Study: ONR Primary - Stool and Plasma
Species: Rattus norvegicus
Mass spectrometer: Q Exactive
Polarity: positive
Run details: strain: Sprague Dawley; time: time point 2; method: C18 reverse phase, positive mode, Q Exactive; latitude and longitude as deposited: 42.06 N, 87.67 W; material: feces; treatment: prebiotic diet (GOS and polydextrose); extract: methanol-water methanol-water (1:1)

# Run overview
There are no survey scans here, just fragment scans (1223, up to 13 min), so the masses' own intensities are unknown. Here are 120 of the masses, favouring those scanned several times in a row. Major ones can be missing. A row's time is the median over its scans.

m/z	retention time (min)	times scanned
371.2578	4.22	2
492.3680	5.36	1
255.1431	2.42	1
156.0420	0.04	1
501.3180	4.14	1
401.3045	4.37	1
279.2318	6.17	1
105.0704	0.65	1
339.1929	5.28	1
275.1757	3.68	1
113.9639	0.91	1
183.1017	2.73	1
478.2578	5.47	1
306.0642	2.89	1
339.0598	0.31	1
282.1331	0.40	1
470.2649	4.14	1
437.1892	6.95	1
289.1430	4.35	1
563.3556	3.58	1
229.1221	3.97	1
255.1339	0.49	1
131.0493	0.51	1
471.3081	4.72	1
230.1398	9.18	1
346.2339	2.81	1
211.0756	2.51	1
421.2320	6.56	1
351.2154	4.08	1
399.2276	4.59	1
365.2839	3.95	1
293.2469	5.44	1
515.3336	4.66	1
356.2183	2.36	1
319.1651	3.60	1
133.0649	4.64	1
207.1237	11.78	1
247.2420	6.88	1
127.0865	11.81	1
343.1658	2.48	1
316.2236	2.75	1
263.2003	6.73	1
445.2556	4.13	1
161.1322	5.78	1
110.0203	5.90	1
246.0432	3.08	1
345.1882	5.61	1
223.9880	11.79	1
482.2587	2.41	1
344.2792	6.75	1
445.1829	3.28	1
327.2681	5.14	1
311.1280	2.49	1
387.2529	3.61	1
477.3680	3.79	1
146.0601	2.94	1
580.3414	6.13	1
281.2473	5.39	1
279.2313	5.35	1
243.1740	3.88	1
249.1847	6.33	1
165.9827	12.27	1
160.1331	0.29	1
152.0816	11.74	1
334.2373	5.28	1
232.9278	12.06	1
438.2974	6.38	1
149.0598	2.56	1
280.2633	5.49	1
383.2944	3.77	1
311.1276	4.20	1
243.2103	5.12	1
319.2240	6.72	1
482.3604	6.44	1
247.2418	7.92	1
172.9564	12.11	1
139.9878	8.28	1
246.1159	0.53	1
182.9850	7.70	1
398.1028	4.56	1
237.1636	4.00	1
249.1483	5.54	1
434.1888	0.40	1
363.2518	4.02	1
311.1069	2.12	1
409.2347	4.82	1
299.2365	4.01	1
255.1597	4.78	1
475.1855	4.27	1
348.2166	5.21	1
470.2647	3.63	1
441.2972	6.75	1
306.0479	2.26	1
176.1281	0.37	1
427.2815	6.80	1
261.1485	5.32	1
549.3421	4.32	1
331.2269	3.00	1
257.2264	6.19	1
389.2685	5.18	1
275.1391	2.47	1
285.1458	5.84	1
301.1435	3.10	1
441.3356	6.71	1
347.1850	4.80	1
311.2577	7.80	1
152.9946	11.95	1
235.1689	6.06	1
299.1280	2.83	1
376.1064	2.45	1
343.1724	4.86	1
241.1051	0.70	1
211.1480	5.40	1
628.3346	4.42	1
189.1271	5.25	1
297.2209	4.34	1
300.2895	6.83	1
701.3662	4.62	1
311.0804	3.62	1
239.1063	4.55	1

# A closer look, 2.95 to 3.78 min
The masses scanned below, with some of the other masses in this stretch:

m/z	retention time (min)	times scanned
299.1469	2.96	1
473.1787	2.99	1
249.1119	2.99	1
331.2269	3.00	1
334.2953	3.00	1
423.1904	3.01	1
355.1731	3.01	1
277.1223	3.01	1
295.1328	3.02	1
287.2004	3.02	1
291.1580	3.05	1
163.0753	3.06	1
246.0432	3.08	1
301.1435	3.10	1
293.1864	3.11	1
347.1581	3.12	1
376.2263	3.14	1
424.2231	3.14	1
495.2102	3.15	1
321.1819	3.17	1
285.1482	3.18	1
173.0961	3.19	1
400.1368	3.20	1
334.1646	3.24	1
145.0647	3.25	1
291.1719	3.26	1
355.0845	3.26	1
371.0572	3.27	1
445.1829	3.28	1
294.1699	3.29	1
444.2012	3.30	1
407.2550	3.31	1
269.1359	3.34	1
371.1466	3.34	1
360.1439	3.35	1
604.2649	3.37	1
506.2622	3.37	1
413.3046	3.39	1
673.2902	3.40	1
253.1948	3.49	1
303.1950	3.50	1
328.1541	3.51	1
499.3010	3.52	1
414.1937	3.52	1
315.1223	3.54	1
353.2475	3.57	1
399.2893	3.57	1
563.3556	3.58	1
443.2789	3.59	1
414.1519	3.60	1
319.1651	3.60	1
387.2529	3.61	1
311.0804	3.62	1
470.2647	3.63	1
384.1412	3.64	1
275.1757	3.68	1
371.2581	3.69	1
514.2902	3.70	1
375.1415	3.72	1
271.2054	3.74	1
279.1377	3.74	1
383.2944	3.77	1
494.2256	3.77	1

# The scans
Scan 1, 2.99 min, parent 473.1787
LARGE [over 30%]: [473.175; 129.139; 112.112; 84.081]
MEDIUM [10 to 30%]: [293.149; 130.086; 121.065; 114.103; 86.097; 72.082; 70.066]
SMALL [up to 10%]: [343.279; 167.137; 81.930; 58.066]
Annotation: Small ions: 130.086 C6H12NO2+, 129.139 C7H17N2+, 121.065 C8H9O+, 114.103 C5H12N3+, 112.112 C7H14N+, 86.097 C5H12N+, 84.081 C5H10N+. No confident formula. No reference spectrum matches.

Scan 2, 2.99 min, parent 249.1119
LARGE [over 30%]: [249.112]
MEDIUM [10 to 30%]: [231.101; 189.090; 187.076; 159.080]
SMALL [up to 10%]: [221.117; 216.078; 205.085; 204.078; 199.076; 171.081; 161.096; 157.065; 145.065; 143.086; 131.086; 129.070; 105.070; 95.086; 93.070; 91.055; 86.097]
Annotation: Precursor loses H2O to 231.101, CO to 221.117, C2H4O2 to 189.090. Small ions: 143.086 C11H11+, 131.086 C10H11+, 129.070 C10H9+, 105.070 C8H9+, 95.086 C7H11+, 93.070 C7H9+, 91.055 C7H7+, 86.097 C5H12N+. No confident formula. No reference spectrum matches.

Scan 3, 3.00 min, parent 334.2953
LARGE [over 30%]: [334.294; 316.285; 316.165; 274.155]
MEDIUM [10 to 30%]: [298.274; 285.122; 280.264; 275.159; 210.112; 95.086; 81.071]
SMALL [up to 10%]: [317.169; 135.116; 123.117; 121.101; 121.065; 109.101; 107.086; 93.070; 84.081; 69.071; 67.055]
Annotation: Best ion formula, uncertain: C18H40NO4+. The call may need more than this one scan.

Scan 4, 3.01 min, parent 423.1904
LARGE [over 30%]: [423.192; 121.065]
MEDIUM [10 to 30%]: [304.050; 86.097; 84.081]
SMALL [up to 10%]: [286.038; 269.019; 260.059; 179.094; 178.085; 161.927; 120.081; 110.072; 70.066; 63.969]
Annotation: Best ion formula, uncertain: C22H28N2NaO5+. Another ion of the same compound would help confirm this.
Assigned peaks:
m/z 70.066 C4H8N+
m/z 84.081 C5H10N+
m/z 86.097 C5H12N+
m/z 120.081 C8H10N+
m/z 121.065 C8H9O+
m/z 179.094 C10H13NO2+•
m/z 423.192 C22H28N2NaO5+ (precursor)

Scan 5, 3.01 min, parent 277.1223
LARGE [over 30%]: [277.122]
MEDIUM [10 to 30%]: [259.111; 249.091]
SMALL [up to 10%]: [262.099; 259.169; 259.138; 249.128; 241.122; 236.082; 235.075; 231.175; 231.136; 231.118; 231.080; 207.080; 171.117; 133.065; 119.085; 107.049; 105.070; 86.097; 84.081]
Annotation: Precursor loses H2O to 259.111, CO to 249.128, C2H4 to 249.091, CH2O2 to 231.118. Small ions: 171.117 C13H15+, 119.085 C9H11+, 107.049 C7H7O+, 105.070 C8H9+, 86.097 C5H12N+, 84.081 C5H10N+. Candidate ion formulas, none certain: C11H21N2O4S+, score 0.11. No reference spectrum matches.

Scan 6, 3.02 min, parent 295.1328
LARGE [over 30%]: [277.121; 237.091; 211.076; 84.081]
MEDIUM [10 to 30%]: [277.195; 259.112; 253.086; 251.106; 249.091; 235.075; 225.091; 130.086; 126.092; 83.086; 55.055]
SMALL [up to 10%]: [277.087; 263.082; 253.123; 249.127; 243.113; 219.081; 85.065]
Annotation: Reads as metal adduct ion.

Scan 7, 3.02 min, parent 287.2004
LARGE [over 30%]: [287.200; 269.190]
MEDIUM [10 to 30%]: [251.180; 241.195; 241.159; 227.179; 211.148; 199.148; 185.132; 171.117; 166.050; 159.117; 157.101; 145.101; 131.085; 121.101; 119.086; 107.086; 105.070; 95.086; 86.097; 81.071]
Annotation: Precursor loses H2O to 269.190, 2 H2O to 251.180, CH2O2 to 241.195, C2H6O to 241.159. Small ions: 171.117 C13H15+, 159.117 C12H15+, 157.101 C12H13+, 145.101 C11H13+, 131.085 C10H11+, 121.101 C9H13+, 119.086 C9H11+, 107.086 C8H11+, 105.070 C8H9+, 95.086 C7H11+, 86.097 C5H12N+, 81.071 C6H9+. No confident formula. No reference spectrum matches.

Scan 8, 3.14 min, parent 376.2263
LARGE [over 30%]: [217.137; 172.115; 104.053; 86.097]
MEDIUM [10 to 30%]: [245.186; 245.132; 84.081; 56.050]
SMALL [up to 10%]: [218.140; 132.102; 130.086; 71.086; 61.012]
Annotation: Likely formula C17H33N3O4S ([M+H]+, ion C17H34N3O4S+). Class: Carboxylic acids and derivatives.
Assigned peaks:
m/z 56.050 C3H6N+
m/z 84.081 C5H10N+
m/z 86.097 C5H12N+
m/z 104.053 C4H10NS+
m/z 130.086 C6H12NO2+
m/z 172.115 C9H18NS+
m/z 217.137 C10H21N2OS+
m/z 245.132 C11H21N2O2S+
m/z 245.186 C12H25N2O3+

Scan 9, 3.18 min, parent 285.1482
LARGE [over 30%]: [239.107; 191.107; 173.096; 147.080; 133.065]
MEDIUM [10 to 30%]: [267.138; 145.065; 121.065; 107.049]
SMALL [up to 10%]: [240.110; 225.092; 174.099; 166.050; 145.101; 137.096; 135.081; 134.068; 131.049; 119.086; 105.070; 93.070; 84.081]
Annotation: The ion is C18H21O3+.
Assigned peaks:
m/z 93.070 C7H9+
m/z 105.070 C8H9+
m/z 107.049 C7H7O+
m/z 119.086 C9H11+
m/z 121.065 C8H9O+
m/z 131.049 C9H7O+
m/z 133.065 C9H9O+
m/z 135.081 C9H11O+
m/z 137.096 C9H13O+
m/z 145.065 C10H9O+
m/z 145.101 C11H13+
m/z 147.080 C10H11O+
m/z 173.096 C12H13O+
m/z 191.107 C12H15O2+ loss of C6H6O
m/z 225.092 C15H13O2+ loss of C3H8O
m/z 239.107 C16H15O2+ loss of C2H6O
m/z 267.138 C18H19O2+ loss of H2O

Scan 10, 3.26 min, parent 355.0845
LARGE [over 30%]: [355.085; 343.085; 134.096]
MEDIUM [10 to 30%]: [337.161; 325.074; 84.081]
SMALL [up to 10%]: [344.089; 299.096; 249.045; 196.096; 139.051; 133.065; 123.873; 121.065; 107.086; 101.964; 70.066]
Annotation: Precursor loses CH2O to 325.074. Small ions: 139.051 C6H7N2O2+, 134.096 C9H12N+, 121.065 C8H9O+, 107.086 C8H11+, 84.081 C5H10N+, 70.066 C4H8N+. Candidate ion formulas, none certain: C19H16ClN2O3+, score 0.11. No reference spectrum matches.

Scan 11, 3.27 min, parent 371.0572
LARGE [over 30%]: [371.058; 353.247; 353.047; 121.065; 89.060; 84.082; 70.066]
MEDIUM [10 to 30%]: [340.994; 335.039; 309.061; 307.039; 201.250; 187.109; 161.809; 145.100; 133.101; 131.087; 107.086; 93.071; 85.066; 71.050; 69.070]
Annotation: Precursor loses H2O to 353.047. Small ions: 121.065 C8H9O+, 107.086 C8H11+, 93.071 C7H9+, 89.060 C4H9O2+, 84.082 C5H10N+, 70.066 C4H8N+, 69.070 C5H9+. No confident formula. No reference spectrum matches.

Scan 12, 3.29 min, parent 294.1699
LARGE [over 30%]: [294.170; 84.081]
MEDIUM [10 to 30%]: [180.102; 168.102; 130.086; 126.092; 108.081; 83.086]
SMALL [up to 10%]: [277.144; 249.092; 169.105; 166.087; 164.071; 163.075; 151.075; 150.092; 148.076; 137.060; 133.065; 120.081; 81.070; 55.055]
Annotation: The ion is C16H24NO4+.
Assigned peaks:
m/z 55.055 C4H7+
m/z 81.070 C6H9+
m/z 83.086 C6H11+
m/z 84.081 C5H10N+
m/z 108.081 C7H10N+
m/z 120.081 C8H10N+
m/z 126.092 C7H12NO+
m/z 130.086 C6H12NO2+
m/z 133.065 C9H9O+
m/z 137.060 C8H9O2+
m/z 148.076 C9H10NO+
m/z 150.092 C9H12NO+
m/z 151.075 C9H11O2+
m/z 163.075 C10H11O2+
m/z 164.071 C9H10NO2+
m/z 166.087 C9H12NO2+
m/z 168.102 C9H14NO2+
m/z 180.102 C10H14NO2+
m/z 277.144 C16H21O4+ loss of NH3
m/z 294.170 C16H24NO4+ (precursor)

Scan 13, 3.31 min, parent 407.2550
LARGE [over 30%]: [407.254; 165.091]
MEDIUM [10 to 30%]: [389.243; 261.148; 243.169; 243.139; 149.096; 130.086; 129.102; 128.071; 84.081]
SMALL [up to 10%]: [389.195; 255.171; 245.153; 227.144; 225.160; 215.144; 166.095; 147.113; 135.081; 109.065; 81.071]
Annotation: Likely formula C22H34N2O5 ([M+H]+, ion C22H35N2O5+).
Assigned peaks:
m/z 81.071 C6H9+
m/z 84.081 C5H10N+
m/z 109.065 C7H9O+
m/z 128.071 C6H10NO2+
m/z 129.102 C6H13N2O+
m/z 130.086 C6H12NO2+
m/z 135.081 C9H11O+
m/z 147.113 C6H15N2O2+
m/z 149.096 C10H13O+
m/z 165.091 C10H13O2+
m/z 215.144 C15H19O+
m/z 225.160 C12H21N2O2+
m/z 227.144 C16H19O+
m/z 243.139 C16H19O2+
m/z 245.153 C16H21O2+
m/z 255.171 C13H23N2O3+
m/z 261.148 C16H21O3+
m/z 389.243 C22H33N2O4+ loss of H2O
m/z 407.254 C22H35N2O5+ (precursor)
Candidates for C22H34N2O5 [M+H]+, with the chance of each:
Cc1c(C)c2c(c(C)c1O)CCC(C)(CCC(=O)NC(CCCCN)C(=O)O)O2 (in silico), p=17%
Cc1c(C)c2c(c(C)c1O)CCC(C)(CCC(=O)NCCCCC(N)C(=O)O)O2 (in silico), p=5%
other, p=78%

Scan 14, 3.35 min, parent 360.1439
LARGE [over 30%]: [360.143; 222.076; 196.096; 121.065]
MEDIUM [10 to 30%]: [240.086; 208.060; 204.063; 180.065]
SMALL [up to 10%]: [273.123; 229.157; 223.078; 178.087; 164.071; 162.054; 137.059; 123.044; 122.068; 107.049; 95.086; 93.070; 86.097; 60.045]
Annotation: Best ion formula, uncertain: C19H22NO6+.
Assigned peaks:
m/z 60.045 C2H6NO+
m/z 86.097 C5H12N+
m/z 93.070 C7H9+
m/z 107.049 C7H7O+
m/z 121.065 C8H9O+
m/z 164.071 C9H10NO2+
m/z 180.065 C9H10NO3+
m/z 196.096 C10H14NO3+
m/z 208.060 C10H10NO4+
m/z 222.076 C11H12NO4+
m/z 360.143 C19H22NO6+ (precursor)

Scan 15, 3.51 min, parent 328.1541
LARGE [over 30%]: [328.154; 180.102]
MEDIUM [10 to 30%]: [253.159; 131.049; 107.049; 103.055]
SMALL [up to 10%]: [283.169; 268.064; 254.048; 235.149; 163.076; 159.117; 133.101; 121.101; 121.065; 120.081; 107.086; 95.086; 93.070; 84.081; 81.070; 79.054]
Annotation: The ion is C19H22NO4+.
Assigned peaks:
m/z 79.054 C6H7+
m/z 81.070 C6H9+
m/z 84.081 C5H10N+
m/z 93.070 C7H9+
m/z 95.086 C7H11+
m/z 103.055 C8H7+
m/z 107.049 C7H7O+
m/z 107.086 C8H11+
m/z 120.081 C8H10N+
m/z 121.065 C8H9O+
m/z 121.101 C9H13+
m/z 131.049 C9H7O+
m/z 133.101 C10H13+
m/z 159.117 C12H15+
m/z 163.076 C10H11O2+
m/z 180.102 C10H14NO2+
m/z 235.149 C18H19+ loss of CH3NO4
m/z 253.159 C18H21O+ loss of CHNO3
m/z 328.154 C19H22NO4+ (precursor)
Candidates for C19H21NO4 [M+H]+, with the chance of each:
COc1cc(C=CCNC(Cc2ccccc2)C(=O)O)ccc1O, p=7%
COC(=O)C(Cc1ccccc1)NC(=O)CCc1ccc(O)cc1, p=4%
other, p=89%

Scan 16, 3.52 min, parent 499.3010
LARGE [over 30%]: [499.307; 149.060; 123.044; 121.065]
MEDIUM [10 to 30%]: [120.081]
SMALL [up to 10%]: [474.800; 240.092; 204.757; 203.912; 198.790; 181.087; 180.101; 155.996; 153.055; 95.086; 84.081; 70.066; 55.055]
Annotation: Small ions: 153.055 C8H9O3+, 123.044 C7H7O2+, 121.065 C8H9O+, 120.081 C8H10N+, 95.086 C7H11+, 84.081 C5H10N+, 55.055 C4H7+. No confident formula. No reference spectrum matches.

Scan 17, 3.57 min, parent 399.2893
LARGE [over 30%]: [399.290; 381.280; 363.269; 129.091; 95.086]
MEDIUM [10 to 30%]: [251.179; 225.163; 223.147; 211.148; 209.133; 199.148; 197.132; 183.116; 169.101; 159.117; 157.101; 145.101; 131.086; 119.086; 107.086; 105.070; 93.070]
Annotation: The ion is C26H39O3+.
Assigned peaks:
m/z 93.070 C7H9+
m/z 95.086 C7H11+
m/z 105.070 C8H9+
m/z 107.086 C8H11+
m/z 119.086 C9H11+
m/z 129.091 C7H13O2+
m/z 131.086 C10H11+
m/z 145.101 C11H13+
m/z 157.101 C12H13+
m/z 159.117 C12H15+
m/z 169.101 C13H13+
m/z 183.116 C14H15+
m/z 197.132 C15H17+
m/z 199.148 C15H19+
m/z 209.133 C16H17+
m/z 211.148 C16H19+
m/z 225.163 C17H21+
m/z 251.179 C19H23+
m/z 363.269 C26H35O+ loss of 2 H2O
m/z 381.280 C26H37O2+ loss of H2O
m/z 399.290 C26H39O3+ (precursor)

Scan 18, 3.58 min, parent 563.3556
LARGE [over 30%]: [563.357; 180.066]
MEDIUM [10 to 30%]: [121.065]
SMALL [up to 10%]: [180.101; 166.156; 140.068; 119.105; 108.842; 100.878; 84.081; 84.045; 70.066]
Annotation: Small ions: 121.065 C8H9O+, 84.081 C5H10N+, 84.045 C4H6NO+. No confident formula. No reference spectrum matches.

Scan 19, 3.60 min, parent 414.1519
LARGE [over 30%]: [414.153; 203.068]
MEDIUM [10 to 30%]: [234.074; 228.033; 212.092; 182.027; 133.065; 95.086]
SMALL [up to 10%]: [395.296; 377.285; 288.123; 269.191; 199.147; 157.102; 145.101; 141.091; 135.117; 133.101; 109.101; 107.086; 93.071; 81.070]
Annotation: Small ions: 157.102 C12H13+, 145.101 C11H13+, 141.091 C8H13O2+, 135.117 C10H15+, 133.101 C10H13+, 133.065 C9H9O+, 109.101 C8H13+, 107.086 C8H11+, 95.086 C7H11+, 93.071 C7H9+, 81.070 C6H9+. No confident formula. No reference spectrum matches.

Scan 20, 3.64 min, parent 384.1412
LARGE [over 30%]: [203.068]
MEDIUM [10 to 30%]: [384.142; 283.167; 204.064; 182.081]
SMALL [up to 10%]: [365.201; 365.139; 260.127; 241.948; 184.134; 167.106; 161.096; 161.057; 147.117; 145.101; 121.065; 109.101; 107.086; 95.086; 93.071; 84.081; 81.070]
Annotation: Small ions: 145.101 C11H13+, 107.086 C8H11+, 95.086 C7H11+, 84.081 C5H10N+, 81.070 C6H9+. Candidate ion formulas, none certain: C14H27NO9P+, score 0.46. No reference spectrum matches.

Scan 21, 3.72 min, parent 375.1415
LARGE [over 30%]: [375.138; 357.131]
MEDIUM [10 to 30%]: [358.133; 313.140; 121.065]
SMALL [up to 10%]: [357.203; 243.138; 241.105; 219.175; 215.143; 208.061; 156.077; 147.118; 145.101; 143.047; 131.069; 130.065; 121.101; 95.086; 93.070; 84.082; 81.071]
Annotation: Likely formula C18H24O7 ([M+Na]+, ion C18H24NaO7+).
Assigned peaks:
m/z 81.071 C6H9+
m/z 93.070 C7H9+
m/z 95.086 C7H11+
m/z 121.065 C8H9O+
m/z 121.101 C9H13+
m/z 143.047 C8H8NaO+
m/z 145.101 C11H13+
m/z 147.118 C11H15+
m/z 215.143 C15H19O+
m/z 219.175 C15H23O+
m/z 241.105 C10H18NaO5+
m/z 243.138 C16H19O2+
m/z 357.131 C18H22NaO6+ loss of H2O
m/z 375.138 C18H24NaO7+ (precursor)

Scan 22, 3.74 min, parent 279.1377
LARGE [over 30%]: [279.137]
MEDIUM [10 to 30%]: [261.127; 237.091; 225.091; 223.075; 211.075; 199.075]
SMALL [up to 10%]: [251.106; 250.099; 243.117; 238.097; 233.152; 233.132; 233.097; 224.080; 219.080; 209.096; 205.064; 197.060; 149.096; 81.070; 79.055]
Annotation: The ion is C19H19O2+.
Assigned peaks:
m/z 79.055 C6H7+
m/z 81.070 C6H9+
m/z 149.096 C10H13O+
m/z 197.060 C13H9O2+ loss of C6H10
m/z 199.075 C13H11O2+ loss of C6H8
m/z 205.064 C15H9O+ loss of C4H10O
m/z 209.096 C15H13O+ loss of C4H6O
m/z 211.075 C14H11O2+ loss of C5H8
m/z 223.075 C15H11O2+ loss of C4H8
m/z 225.091 C15H13O2+ loss of C4H6
m/z 233.097 C17H13O+ loss of C2H6O
m/z 233.132 C18H17+ loss of CH2O2
m/z 237.091 C16H13O2+ loss of C3H6
m/z 243.117 C19H15+ loss of 2 H2O
m/z 250.099 C17H14O2+•
m/z 251.106 C17H15O2+ loss of C2H4
m/z 261.127 C19H17O+ loss of H2O
m/z 279.137 C19H19O2+ (precursor)
Candidates for C19H18O2 [M+H]+, with the chance of each:
Oc1ccc2cc1-c1cc(ccc1O)CCC=CC=CC2, p=10%
other, p=90%

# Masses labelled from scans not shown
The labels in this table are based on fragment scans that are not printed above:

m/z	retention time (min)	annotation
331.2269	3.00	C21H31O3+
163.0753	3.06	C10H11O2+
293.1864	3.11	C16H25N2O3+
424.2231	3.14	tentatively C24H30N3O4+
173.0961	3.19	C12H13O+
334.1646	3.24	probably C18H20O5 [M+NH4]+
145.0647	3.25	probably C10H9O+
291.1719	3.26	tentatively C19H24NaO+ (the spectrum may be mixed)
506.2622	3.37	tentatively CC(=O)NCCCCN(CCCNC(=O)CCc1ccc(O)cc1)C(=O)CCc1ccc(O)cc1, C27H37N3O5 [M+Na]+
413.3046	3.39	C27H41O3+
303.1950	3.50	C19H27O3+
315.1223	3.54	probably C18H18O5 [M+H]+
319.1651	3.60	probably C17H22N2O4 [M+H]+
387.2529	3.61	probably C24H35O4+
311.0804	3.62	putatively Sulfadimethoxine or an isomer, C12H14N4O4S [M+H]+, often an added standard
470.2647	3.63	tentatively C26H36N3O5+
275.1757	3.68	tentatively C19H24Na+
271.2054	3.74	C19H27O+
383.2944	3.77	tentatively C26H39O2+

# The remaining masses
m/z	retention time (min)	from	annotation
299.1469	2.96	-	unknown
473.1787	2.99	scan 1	unknown
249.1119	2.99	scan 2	unknown
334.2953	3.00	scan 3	tentatively C18H40NO4+
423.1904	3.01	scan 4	tentatively C22H28N2NaO5+
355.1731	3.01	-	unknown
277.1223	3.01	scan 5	unknown
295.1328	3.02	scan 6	probably a metal adduct ion
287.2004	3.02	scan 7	unknown
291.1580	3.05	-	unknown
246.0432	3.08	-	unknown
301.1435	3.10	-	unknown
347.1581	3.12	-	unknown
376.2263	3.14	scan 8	probably C17H33N3O4S [M+H]+
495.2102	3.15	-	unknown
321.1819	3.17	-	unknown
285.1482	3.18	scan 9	C18H21O3+
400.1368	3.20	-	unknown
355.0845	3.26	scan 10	unknown
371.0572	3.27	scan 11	unknown
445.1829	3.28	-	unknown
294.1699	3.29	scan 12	C16H24NO4+
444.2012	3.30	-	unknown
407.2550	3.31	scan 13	probably C22H34N2O5 [M+H]+
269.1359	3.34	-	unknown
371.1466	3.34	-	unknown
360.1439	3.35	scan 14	tentatively C19H22NO6+
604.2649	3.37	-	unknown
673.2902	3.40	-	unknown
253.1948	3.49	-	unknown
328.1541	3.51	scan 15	C19H22NO4+
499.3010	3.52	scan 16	unknown
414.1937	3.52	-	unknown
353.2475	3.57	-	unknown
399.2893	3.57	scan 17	C26H39O3+
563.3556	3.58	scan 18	unknown
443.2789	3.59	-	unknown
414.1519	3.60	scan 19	unknown
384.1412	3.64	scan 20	unknown
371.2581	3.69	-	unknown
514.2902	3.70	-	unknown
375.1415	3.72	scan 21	probably C18H24O7 [M+Na]+
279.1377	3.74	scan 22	C19H19O2+
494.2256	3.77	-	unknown